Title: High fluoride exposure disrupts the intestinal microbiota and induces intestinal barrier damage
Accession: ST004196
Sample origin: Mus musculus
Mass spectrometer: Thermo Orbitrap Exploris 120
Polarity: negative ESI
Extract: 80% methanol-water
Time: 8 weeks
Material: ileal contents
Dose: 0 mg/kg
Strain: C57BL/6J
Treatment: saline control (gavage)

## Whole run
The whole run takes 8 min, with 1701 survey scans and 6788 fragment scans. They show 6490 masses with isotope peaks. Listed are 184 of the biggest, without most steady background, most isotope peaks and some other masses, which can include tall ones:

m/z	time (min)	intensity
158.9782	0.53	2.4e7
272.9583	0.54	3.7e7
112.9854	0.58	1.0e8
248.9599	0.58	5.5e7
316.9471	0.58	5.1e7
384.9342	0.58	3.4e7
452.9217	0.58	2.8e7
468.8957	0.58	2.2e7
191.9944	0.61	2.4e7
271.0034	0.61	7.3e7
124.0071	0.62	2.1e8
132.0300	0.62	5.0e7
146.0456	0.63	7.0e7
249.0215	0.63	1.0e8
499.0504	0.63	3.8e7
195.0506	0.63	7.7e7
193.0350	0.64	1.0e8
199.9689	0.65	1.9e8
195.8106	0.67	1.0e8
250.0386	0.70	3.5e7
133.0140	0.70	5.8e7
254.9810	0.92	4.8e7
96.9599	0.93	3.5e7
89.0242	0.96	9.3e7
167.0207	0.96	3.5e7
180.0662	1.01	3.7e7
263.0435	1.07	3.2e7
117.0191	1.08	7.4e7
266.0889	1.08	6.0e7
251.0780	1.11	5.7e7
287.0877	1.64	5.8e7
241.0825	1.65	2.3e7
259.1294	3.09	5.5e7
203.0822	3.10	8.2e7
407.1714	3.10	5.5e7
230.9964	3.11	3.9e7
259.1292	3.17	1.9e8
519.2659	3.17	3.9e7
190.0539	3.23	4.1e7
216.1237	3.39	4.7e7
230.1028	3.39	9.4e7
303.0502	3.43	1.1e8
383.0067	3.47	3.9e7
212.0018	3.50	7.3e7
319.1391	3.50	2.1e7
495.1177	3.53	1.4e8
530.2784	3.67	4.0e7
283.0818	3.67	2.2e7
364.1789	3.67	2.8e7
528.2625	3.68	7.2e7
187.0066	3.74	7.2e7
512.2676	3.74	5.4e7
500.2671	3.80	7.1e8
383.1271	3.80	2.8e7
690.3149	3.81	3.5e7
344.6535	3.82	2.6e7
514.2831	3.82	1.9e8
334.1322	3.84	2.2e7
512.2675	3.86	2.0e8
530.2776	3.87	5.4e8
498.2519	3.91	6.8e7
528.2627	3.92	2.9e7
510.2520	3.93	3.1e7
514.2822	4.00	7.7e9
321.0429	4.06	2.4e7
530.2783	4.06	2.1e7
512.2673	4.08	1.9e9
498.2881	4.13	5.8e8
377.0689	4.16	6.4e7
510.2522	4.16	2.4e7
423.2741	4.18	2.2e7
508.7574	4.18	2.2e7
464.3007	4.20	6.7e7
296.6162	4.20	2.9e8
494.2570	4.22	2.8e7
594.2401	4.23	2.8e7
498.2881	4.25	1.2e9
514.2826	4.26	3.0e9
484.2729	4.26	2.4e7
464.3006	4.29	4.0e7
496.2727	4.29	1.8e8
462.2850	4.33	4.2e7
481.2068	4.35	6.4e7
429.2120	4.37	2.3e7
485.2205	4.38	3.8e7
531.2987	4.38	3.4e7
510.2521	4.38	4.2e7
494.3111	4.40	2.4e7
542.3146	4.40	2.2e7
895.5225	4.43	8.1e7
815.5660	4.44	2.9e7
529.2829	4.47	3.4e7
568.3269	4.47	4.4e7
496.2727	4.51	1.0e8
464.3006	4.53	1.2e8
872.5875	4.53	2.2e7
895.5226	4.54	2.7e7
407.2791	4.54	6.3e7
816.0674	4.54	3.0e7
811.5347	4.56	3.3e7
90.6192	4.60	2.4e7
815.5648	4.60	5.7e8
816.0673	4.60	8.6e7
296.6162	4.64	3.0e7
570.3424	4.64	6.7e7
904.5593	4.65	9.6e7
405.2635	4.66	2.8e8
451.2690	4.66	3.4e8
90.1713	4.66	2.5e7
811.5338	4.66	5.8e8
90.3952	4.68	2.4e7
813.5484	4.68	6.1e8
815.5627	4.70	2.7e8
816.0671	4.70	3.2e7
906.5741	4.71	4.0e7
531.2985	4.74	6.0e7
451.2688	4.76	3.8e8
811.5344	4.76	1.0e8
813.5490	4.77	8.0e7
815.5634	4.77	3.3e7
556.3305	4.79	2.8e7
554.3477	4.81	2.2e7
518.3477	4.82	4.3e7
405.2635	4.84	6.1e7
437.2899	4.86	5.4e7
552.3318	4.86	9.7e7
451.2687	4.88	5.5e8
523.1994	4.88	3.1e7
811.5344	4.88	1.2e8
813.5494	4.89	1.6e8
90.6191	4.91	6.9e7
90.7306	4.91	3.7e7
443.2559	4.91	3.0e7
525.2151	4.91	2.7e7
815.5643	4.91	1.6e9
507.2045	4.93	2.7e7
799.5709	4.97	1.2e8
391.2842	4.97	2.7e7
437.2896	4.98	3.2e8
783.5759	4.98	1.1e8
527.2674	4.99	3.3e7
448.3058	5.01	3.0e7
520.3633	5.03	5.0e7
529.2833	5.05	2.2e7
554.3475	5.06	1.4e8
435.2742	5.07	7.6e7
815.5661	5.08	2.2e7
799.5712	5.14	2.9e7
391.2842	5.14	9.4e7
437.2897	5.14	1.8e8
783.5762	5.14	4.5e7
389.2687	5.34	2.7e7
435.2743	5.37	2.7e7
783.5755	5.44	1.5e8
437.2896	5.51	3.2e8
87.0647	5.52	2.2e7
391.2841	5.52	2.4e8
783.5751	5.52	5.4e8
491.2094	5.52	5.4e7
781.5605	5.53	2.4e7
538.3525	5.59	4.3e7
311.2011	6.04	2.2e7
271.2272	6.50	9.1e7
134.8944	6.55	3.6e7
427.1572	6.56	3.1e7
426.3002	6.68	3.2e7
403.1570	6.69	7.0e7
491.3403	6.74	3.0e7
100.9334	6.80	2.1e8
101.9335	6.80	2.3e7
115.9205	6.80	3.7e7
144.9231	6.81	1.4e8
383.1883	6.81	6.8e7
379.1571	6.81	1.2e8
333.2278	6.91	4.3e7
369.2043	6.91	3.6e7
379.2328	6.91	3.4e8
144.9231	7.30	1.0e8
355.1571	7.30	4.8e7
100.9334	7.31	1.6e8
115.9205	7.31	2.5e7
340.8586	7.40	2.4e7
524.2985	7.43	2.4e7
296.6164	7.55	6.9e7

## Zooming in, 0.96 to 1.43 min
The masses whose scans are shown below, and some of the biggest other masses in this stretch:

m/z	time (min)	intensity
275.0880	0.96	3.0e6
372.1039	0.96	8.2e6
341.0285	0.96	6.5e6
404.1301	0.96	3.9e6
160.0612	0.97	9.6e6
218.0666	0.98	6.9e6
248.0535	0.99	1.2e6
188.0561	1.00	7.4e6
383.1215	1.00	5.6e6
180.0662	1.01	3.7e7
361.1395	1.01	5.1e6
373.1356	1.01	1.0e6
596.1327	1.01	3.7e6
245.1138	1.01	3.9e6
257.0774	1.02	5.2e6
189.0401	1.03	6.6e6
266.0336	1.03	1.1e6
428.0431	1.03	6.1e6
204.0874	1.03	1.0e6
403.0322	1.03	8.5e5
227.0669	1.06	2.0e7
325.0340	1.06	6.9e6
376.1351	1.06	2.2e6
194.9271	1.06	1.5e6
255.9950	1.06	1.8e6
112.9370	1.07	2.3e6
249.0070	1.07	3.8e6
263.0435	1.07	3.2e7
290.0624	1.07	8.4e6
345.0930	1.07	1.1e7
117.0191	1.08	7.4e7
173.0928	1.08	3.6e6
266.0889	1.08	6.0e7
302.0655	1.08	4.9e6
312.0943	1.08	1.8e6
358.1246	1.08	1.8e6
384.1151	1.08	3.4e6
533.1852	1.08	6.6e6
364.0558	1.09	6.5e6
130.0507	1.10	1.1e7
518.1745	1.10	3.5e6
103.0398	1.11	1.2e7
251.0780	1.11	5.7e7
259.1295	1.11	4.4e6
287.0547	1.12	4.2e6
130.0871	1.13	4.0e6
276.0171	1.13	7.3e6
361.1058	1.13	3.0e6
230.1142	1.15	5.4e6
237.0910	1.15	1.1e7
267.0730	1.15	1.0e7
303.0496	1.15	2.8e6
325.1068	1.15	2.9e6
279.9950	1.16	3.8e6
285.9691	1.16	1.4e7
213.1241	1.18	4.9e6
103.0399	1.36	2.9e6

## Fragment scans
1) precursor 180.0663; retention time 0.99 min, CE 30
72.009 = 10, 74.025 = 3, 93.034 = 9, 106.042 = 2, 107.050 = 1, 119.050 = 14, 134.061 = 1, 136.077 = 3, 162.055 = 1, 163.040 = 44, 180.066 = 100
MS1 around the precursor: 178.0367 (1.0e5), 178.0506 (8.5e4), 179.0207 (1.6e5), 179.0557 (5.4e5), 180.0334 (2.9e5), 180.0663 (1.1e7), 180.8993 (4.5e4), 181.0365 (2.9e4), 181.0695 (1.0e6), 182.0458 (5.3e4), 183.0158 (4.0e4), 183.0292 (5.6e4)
Tyrosine, C9H11NO3, [M-H]-, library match (level 2). SMILES NC(Cc1ccc(O)cc1)C(=O)O.
Fragment ions:
  72.009 C2H2NO2-
  74.025 C2H4NO2- glycinate
  93.034 C6H5O- (C3H5NO2 lost)
  107.050 C7H7O- (C2H3NO2 lost)
  119.050 C8H7O- (CH3NO2 lost)
  134.061 C8H8NO- (CH2O2 lost)
  136.077 C8H10NO- (CO2 lost)
  162.055 C9H8NO2- (H2O lost)
  163.040 C9H7O3- (NH3 lost)
  180.066 precursor

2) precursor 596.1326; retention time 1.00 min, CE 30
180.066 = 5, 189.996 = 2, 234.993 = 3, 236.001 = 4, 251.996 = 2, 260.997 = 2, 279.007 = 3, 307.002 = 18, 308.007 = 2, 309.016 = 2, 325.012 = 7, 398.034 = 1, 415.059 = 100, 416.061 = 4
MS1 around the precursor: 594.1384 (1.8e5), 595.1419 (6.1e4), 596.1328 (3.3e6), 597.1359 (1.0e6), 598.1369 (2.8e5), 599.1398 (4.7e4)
Formula: undetermined. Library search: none.

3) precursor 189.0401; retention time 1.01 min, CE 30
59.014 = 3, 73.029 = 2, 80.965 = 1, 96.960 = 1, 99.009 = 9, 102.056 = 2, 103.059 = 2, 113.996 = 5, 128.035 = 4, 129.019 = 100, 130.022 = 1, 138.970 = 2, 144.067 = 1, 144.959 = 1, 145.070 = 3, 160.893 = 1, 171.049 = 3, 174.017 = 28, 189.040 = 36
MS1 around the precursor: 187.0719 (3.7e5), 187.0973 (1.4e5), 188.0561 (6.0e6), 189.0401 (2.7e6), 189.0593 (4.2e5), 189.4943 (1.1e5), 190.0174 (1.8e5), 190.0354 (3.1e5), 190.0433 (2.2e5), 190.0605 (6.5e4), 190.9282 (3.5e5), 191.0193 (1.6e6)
Ion formula C7H9O6-; adduct and structure open.
Fragment ions:
  99.009 C4H3O3- (C3H6O3 lost)
  129.019 C5H5O4- (C2H4O2 lost)
  174.017 C6H6O6-•
  189.040 precursor

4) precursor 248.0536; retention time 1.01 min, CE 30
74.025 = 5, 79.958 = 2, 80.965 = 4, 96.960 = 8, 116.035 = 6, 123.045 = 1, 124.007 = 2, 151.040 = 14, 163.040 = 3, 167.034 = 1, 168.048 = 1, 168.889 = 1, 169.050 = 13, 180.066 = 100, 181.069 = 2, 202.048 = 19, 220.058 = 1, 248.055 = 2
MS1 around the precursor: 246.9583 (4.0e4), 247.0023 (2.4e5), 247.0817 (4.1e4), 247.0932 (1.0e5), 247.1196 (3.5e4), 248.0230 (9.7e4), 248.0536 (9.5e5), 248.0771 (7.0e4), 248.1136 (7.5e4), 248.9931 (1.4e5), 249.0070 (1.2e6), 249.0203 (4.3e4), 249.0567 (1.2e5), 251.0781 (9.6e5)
Elutes with scan 1, and together they fit one molecule, C9H11NO3, as [M-H]- there and [M-H+HCOONa]- here. The ion is then C10H11NNaO5-.
Fragment ions:
  74.025 C2H4NO2-
  116.035 C4H6NO3-
  151.040 C8H7O3- (C2H4NNaO2 lost)
  169.050 C8H9O4- (C2H2NNaO lost)
  180.066 C9H10NO3- (CHNaO2 lost)
  202.048 C9H9NNaO3- (CH2O2 lost)
  248.055 precursor

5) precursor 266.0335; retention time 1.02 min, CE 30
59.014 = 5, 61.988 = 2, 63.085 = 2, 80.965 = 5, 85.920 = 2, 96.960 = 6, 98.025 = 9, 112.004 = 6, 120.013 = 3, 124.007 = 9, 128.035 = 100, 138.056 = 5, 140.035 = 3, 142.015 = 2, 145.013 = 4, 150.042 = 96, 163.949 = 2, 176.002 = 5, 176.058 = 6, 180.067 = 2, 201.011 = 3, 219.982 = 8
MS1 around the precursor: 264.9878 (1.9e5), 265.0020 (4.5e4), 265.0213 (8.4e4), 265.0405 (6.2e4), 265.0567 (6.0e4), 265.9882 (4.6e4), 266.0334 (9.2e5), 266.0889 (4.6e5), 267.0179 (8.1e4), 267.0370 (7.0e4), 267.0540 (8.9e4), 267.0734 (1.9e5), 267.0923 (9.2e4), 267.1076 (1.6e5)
Best ion formula, uncertain: C8H12NO7S-. Another ion of the same compound would help confirm this.
Fragment ions:
  59.014 C2H3O2-
  80.965 HO3S-
  96.960 HO4S-
  98.025 C4H4NO2-
  112.004 C4H2NO3-
  124.007 C2H6NO3S-
  128.035 C5H6NO3-
  138.056 C7H8NO2-
  145.013 C5H5O5-
  176.002 C5H6NO4S- (C3H6O3 lost)

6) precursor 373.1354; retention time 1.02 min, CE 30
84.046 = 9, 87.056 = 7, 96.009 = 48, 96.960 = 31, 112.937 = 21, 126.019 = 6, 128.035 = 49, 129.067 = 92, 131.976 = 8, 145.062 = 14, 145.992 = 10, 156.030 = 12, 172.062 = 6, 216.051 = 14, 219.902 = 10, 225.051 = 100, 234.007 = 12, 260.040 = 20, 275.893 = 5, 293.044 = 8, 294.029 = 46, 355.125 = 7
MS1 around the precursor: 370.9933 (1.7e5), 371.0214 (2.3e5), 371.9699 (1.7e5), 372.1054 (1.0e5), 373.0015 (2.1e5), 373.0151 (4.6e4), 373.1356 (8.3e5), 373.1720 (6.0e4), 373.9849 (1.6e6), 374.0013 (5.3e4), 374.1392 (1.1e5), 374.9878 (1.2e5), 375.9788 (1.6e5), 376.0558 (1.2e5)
Ion C14H21N4O8-, likely [M-H]- of C14H22N4O8; structure open.
Fragment ions:
  84.046 C4H6NO-
  87.056 C3H7N2O-
  96.009 C4H2NO2-
  126.019 C5H4NO3-
  128.035 C5H6NO3-
  129.067 C5H9N2O2-
  145.062 C5H9N2O3-
  156.030 C6H6NO4-
  172.062 C7H10NO4-
  216.051 C8H10NO6-
  225.051 C9H9N2O5-
  260.040 C9H10NO8-
  355.125 C14H19N4O7- (H2O lost)
Ranked candidates for C14H22N4O8 [M-H]-:
  CC(=O)NC(C)C(=O)NC(CC(=O)O)C(=O)NC(CCC(N)=O)C(=O)O (in silico): 0.16
  NC(=O)CCC(NC(=O)C(CC(=O)O)NC(=O)C1CC(O)CN1)C(=O)O (in silico): 0.04
  none of these: 0.80

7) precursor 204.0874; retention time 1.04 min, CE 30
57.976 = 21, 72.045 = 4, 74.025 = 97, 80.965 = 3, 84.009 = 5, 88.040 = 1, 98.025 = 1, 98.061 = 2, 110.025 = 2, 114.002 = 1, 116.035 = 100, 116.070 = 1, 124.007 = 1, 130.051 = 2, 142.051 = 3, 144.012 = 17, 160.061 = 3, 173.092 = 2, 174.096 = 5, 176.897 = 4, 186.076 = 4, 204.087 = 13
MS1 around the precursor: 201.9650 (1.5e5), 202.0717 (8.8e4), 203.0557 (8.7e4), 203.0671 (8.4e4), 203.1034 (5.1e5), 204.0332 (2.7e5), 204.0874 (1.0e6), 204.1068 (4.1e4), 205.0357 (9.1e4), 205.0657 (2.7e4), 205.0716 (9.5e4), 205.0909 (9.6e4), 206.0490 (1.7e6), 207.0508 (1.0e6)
Ion C8H14NO5-, likely [M-H]- of C8H15NO5; structure open. Class: Carboxylic acids and derivatives.
Fragment ions:
  74.025 C2H4NO2-
  84.009 C3H2NO2-
  116.035 C4H6NO3- (C4H8O2 lost)
  186.076 C8H12NO4- (H2O lost)
  204.087 precursor

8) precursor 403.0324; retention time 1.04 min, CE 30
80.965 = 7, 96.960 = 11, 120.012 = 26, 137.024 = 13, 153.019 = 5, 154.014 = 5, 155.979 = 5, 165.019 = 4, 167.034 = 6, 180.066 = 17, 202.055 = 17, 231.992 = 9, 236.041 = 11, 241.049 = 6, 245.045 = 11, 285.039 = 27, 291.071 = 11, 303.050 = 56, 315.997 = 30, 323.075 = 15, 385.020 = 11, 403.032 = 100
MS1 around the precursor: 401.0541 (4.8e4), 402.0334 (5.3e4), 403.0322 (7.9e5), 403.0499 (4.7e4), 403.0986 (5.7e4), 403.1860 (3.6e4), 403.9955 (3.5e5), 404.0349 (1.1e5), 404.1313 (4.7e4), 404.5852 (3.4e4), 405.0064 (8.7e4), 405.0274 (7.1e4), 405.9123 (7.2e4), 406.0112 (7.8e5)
Formula candidates: C9H16N4O10PS-, score 0.12. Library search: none.

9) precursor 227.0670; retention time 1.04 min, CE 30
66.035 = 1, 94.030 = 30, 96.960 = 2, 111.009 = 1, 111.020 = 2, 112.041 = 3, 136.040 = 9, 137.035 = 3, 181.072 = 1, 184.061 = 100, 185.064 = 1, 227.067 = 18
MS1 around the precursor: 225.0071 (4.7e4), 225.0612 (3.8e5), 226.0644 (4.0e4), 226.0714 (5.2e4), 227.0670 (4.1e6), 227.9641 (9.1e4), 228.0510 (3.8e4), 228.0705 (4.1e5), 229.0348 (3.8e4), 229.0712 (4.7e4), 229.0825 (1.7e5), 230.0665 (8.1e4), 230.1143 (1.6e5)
Putatively deoxyuridine (C9H12N2O5, [M-H]-): O=c1nc(O)ccn1C1CC(O)C(CO)O1.
Fragment ions:
  66.035 C4H4N-
  94.030 C5H4NO-
  111.009 C5H3O3-
  111.020 C4H3N2O2-
  112.041 C5H6NO2-
  136.040 C7H6NO2- (C2H5NO3 lost)
  137.035 C6H5N2O2- (C3H6O3 lost)
  184.061 C8H10NO4- (HNCO lost)
  227.067 precursor

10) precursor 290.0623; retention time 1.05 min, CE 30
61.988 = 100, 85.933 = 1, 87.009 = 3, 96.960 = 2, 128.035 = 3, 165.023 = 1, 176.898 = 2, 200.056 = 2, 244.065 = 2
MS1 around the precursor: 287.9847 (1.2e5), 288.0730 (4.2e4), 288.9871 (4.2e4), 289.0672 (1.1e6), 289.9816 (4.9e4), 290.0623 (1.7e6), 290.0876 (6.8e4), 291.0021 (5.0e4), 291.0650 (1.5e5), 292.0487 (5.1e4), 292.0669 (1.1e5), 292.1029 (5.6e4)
Elutes with scan 9, and together they fit one molecule, C9H12N2O5, as [M-H]- there and [M+NO3]- here. That would make the ion C9H12N3O8-.

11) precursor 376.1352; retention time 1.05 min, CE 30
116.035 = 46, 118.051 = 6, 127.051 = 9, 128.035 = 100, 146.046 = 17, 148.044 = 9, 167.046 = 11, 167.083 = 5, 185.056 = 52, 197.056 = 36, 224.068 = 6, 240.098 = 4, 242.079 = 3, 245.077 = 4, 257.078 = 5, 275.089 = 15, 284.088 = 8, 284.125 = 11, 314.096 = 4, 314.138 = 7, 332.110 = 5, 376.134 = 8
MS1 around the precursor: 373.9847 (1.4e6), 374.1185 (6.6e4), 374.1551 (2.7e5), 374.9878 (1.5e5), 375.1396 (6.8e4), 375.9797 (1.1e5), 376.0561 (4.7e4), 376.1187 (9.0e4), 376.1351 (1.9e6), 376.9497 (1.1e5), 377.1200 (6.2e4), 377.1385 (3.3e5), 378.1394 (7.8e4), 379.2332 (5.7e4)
Ion C14H22N3O9-, likely [M-H]- of C14H23N3O9; structure open. Class: Polypeptides.
Fragment ions:
  116.035 C4H6NO3-
  118.051 C4H8NO3-
  127.051 C5H7N2O2-
  128.035 C5H6NO3-
  146.046 C5H8NO4-
  167.046 C7H7N2O3-
  167.083 C8H11N2O2-
  185.056 C7H9N2O4-
  197.056 C8H9N2O4-
  224.068 C9H10N3O4-
  240.098 C10H14N3O4-
  245.077 C9H13N2O6-
  257.078 C10H13N2O6-
  275.089 C10H15N2O7-
  284.088 C11H14N3O6- (C3H8O3 lost)
  284.125 C12H18N3O5- (C2H4O4 lost)
  332.110 C12H18N3O8- (C2H4O lost)
  376.134 precursor

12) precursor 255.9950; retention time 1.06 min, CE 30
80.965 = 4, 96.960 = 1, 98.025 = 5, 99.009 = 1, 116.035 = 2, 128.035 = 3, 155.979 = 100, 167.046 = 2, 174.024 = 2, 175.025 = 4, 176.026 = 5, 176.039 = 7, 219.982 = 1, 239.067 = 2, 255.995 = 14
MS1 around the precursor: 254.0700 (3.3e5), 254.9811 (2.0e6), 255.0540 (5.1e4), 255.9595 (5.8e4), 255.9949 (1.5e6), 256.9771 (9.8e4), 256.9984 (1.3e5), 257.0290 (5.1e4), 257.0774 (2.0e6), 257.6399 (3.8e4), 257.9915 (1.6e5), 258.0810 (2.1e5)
Ion C6H10NO6S2-, likely [M-H]- of C6H11NO6S2; structure open.
Fragment ions:
  98.025 C4H4NO2-
  155.979 C2H6NO3S2-
  176.039 C6H10NO3S- (SO3 lost)
  255.995 precursor
Ranked candidates for C6H11NO6S2 [M-H]-:
  O=C(O)CCC(=O)NCCSS(=O)(=O)O (in silico): 0.23
  none of these: 0.77

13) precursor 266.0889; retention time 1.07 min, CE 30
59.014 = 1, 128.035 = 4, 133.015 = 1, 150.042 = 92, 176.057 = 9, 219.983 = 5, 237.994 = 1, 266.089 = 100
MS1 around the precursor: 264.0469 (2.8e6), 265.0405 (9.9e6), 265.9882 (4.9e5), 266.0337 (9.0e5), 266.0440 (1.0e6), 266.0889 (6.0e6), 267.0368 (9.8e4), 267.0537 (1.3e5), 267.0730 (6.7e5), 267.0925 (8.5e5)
Ion formula C10H12N5O4-; adduct and structure open. Class: Purine nucleosides.
Fragment ions:
  128.035 C5H6NO3-
  150.042 C5H4N5O-
  176.057 C7H6N5O- (C3H6O3 lost)
  266.089 precursor

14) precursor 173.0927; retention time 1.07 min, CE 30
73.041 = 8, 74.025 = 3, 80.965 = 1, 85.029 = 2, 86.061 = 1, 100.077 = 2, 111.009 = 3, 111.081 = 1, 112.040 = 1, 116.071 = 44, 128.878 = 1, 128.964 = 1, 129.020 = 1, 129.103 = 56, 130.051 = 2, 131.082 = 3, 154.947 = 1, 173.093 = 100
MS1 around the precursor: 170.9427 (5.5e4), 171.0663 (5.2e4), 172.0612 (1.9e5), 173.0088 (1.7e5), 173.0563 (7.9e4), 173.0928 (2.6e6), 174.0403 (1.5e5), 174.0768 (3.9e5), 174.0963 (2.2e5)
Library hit: Gly-Val; C7H14N2O3; [M-H]-; CC(C)C(N=C(O)CN)C(=O)O.
Fragment ions:
  73.041 C2H5N2O-
  100.077 C5H10NO- (C2H3NO2 lost)
  116.071 C5H10NO2- (C2H3NO lost)
  129.103 C6H13N2O- (CO2 lost)
  173.093 precursor

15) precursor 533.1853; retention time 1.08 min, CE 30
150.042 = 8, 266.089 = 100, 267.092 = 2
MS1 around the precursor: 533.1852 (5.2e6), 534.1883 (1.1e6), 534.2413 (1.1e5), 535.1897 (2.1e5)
Comes out with scan 13, and the two masses fit one molecule, C10H13N5O4, as [M-H]- there and [2M-H]- here. So this ion is probably C20H25N10O8-.
Fragment ions:
  150.042 C5H4N5O-
  266.089 C10H12N5O4-

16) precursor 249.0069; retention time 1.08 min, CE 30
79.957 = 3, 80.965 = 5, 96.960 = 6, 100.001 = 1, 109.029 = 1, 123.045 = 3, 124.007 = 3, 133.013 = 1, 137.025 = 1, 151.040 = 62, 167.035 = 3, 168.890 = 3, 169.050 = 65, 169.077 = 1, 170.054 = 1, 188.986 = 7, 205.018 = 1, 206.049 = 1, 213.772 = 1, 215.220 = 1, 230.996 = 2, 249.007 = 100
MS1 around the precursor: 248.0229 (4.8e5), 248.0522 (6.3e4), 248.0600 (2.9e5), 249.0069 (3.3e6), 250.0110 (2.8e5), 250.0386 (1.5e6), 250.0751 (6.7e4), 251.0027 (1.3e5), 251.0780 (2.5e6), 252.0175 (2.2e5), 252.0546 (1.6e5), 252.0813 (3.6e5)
Ion formula C8H9O7S-; adduct and structure open. Class: Organic sulfuric acids and derivatives.
Fragment ions:
  80.965 HO3S-
  96.960 HO4S-
  151.040 C8H7O3- (H2O4S lost)
  167.035 C8H7O4- (H2O3S lost)
  169.050 C8H9O4- (SO3 lost)
  188.986 C6H5O5S- (C2H4O2 lost)
  249.007 precursor

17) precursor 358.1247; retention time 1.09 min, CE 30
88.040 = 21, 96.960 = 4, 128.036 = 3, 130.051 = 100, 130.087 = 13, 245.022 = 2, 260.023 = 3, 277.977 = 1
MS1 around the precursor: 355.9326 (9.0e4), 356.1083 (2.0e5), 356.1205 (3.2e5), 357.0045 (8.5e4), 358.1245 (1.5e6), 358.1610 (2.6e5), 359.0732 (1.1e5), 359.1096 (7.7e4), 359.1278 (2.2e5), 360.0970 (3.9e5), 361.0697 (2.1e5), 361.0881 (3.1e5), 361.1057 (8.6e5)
Ion formula C14H20N3O8-; adduct and structure open. Another ion of the same compound would help confirm this.
Fragment ions:
  88.040 C3H6NO2-
  130.051 C5H8NO3-
  130.087 C6H12NO2-

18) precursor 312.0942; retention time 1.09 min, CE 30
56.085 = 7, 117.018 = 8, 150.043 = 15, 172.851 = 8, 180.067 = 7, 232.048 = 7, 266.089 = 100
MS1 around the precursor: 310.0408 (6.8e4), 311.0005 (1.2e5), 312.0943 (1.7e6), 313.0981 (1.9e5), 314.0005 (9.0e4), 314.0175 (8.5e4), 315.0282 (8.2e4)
Comes out with scan 13, and together they fit one molecule, C10H13N5O4, as [M-H]- there and [M+HCOO]- here. The ion is then C11H14N5O6-.
Fragment ions:
  117.018 C4H5O4-
  150.043 C5H4N5O-
  180.067 C9H10NO3-
  266.089 C10H12N5O4- (CH2O2 lost)

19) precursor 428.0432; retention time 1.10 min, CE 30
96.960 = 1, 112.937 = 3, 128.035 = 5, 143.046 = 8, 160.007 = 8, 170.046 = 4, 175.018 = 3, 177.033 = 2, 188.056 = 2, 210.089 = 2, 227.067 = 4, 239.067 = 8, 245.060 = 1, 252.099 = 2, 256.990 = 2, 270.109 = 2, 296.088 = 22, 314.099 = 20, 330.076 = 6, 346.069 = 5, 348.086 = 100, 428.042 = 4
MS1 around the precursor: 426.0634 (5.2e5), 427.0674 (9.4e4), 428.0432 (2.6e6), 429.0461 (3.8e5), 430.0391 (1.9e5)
Ion C12H18N3O10S2-, likely [M-H]- of C12H19N3O10S2; structure open. Class: Carboxylic acids and derivatives.
Fragment ions:
  128.035 C5H6NO3-
  143.046 C5H7N2O3-
  160.007 C5H6NO3S-
  314.099 C12H16N3O7-
  330.076 C12H16N3O6S- (H2O4S lost)
  348.086 C12H18N3O7S- (SO3 lost)
  428.042 precursor
Ranked candidates for C12H19N3O10S2 [M-H]-:
  CC(=O)NC(CCC(=O)NC(CSS(=O)(=O)O)C(=O)NCC(=O)O)C(=O)O (in silico): 0.22
  none of these: 0.78

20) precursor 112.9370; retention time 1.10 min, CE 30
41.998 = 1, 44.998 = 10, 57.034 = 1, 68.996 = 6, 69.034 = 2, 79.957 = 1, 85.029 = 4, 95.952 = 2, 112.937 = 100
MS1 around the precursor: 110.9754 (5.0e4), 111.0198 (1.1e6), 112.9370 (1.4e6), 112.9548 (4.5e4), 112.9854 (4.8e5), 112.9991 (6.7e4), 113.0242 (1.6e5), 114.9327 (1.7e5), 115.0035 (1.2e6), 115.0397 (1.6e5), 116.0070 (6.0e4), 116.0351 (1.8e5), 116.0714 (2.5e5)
Formula: undetermined. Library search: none.

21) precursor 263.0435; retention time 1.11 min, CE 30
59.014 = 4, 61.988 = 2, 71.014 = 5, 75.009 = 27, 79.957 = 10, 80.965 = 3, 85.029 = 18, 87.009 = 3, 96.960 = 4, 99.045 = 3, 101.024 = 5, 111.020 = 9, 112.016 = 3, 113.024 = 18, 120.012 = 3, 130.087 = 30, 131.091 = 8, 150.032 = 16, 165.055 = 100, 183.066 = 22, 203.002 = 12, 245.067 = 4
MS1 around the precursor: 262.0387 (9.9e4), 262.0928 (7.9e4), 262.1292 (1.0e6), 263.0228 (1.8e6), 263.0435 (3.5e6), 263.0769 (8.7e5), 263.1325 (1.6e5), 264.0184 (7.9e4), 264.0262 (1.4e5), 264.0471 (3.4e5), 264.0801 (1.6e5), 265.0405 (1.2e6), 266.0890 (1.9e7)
Comes out with scan 9, and together they fit one molecule, C9H12N2O5, as [M-H]- there and [M+Cl]- here. So this ion is probably C9H12ClN2O5-.
Fragment ions:
  59.014 C2H3O2-
  71.014 C3H3O2-
  75.009 C2H3O3-
  85.029 C4H5O2-
  101.024 C4H5O3-
  111.020 C4H3N2O2-
  113.024 C5H5O3-
  130.087 C6H12NO2-
  150.032 C5H9ClNO2-
  165.055 C9H9O3- (H3ClN2O2 lost)
  183.066 C9H11O4- (HClN2O lost)

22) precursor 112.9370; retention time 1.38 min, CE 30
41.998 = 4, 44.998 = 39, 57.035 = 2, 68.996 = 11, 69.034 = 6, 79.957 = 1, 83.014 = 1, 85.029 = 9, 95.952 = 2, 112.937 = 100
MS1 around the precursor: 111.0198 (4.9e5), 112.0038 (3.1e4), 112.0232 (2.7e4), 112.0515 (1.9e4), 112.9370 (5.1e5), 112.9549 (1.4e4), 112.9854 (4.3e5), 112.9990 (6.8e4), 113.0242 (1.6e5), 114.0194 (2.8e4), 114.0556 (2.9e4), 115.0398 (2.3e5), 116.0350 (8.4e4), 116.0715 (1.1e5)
Formula: undetermined. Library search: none. The spectrum may be mixed.

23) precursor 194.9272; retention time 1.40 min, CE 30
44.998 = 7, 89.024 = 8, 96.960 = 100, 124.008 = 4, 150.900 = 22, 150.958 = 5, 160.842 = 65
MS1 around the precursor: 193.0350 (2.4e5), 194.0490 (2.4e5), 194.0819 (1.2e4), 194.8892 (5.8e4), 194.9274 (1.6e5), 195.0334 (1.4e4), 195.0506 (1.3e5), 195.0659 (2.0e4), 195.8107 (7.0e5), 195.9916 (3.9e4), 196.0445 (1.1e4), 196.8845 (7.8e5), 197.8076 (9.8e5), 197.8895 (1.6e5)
Likely inorganic or metal-containing ion. The spectrum may be mixed.

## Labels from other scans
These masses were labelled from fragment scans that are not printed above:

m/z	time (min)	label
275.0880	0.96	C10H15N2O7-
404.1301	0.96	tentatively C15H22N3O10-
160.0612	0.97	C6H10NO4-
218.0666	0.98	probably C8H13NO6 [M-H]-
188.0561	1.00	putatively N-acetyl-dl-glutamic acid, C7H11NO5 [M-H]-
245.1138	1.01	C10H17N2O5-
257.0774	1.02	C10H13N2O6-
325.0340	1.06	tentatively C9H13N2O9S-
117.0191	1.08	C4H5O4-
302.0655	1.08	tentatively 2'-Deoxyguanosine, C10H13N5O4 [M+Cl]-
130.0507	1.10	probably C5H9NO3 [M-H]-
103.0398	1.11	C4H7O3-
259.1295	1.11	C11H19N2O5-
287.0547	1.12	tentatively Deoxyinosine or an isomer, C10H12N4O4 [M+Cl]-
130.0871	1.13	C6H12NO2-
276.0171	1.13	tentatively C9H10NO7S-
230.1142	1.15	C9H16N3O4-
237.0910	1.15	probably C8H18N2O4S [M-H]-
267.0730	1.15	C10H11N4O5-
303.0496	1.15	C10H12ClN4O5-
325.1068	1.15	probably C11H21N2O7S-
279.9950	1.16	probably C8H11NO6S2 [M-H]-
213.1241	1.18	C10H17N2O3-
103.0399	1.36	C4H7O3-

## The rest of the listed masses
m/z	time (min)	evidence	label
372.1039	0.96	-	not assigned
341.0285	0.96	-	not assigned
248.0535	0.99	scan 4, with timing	probably [M-H+HCOONa]- of the molecule that gives 180.0662 (putatively Tyrosine)
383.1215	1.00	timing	probably [2M+Na-2H]- of the molecule that gives 180.0662 (putatively Tyrosine)
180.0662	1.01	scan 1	putatively Tyrosine, C9H11NO3 [M-H]-
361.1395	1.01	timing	probably [2M-H]- of the molecule that gives 180.0662 (putatively Tyrosine)
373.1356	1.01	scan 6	probably C14H22N4O8 [M-H]-
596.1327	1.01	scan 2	not assigned
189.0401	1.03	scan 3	C7H9O6-
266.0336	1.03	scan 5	tentatively C8H12NO7S-
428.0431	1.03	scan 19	probably C12H19N3O10S2 [M-H]-
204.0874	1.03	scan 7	probably C8H15NO5 [M-H]-
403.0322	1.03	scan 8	not assigned
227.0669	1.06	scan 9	putatively deoxyuridine, C9H12N2O5 [M-H]-
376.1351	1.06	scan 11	probably C14H23N3O9 [M-H]-
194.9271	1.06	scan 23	probably an inorganic or metal-containing ion
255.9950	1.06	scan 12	probably C6H11NO6S2 [M-H]-
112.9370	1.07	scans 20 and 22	not assigned
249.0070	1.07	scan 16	C8H9O7S-
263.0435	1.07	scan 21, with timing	probably [M+Cl]- of the molecule that gives 227.0669 (putatively deoxyuridine)
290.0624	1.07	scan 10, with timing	probably [M+NO3]- of the molecule that gives 227.0669 (putatively deoxyuridine)
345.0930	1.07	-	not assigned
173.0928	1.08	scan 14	putatively Gly-Val, C7H14N2O3 [M-H]-
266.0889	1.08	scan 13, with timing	probably [M-H]- of the molecule that gives 302.0655 (tentatively 2'-Deoxyguanosine)
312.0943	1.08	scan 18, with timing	probably [M+HCOO]- of the molecule that gives 302.0655 (tentatively 2'-Deoxyguanosine)
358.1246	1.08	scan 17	probably C14H20N3O8-
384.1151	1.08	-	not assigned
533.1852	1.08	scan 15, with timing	probably [2M-H]- of the molecule that gives 302.0655 (tentatively 2'-Deoxyguanosine)
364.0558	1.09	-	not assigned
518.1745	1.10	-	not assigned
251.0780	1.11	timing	probably [M-H]- of the molecule that gives 287.0547 (tentatively Deoxyinosine or an isomer)
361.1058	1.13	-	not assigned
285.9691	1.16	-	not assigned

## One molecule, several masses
- At 1.01 min, 4 masses probably come from one molecule, putatively Tyrosine (C9H11NO3): 180.0662 [M-H]-, 248.0535 [M-H+HCOONa]-, 361.1395 [2M-H]- and 383.1215 [2M+Na-2H]-.
- At 1.06 min, 3 masses probably come from one molecule, putatively deoxyuridine (C9H12N2O5): 227.0669 [M-H]-, 263.0435 [M+Cl]- and 290.0624 [M+NO3]-.
- At 1.08 min, 4 masses probably come from one molecule, tentatively 2'-Deoxyguanosine (C10H13N5O4): 302.0655 [M+Cl]-, 266.0889 [M-H]-, 312.0943 [M+HCOO]- and 533.1852 [2M-H]-.
- At 1.12 min, 2 masses probably come from one molecule, tentatively Deoxyinosine or an isomer (C10H12N4O4): 287.0547 [M+Cl]- and 251.0780 [M-H]-.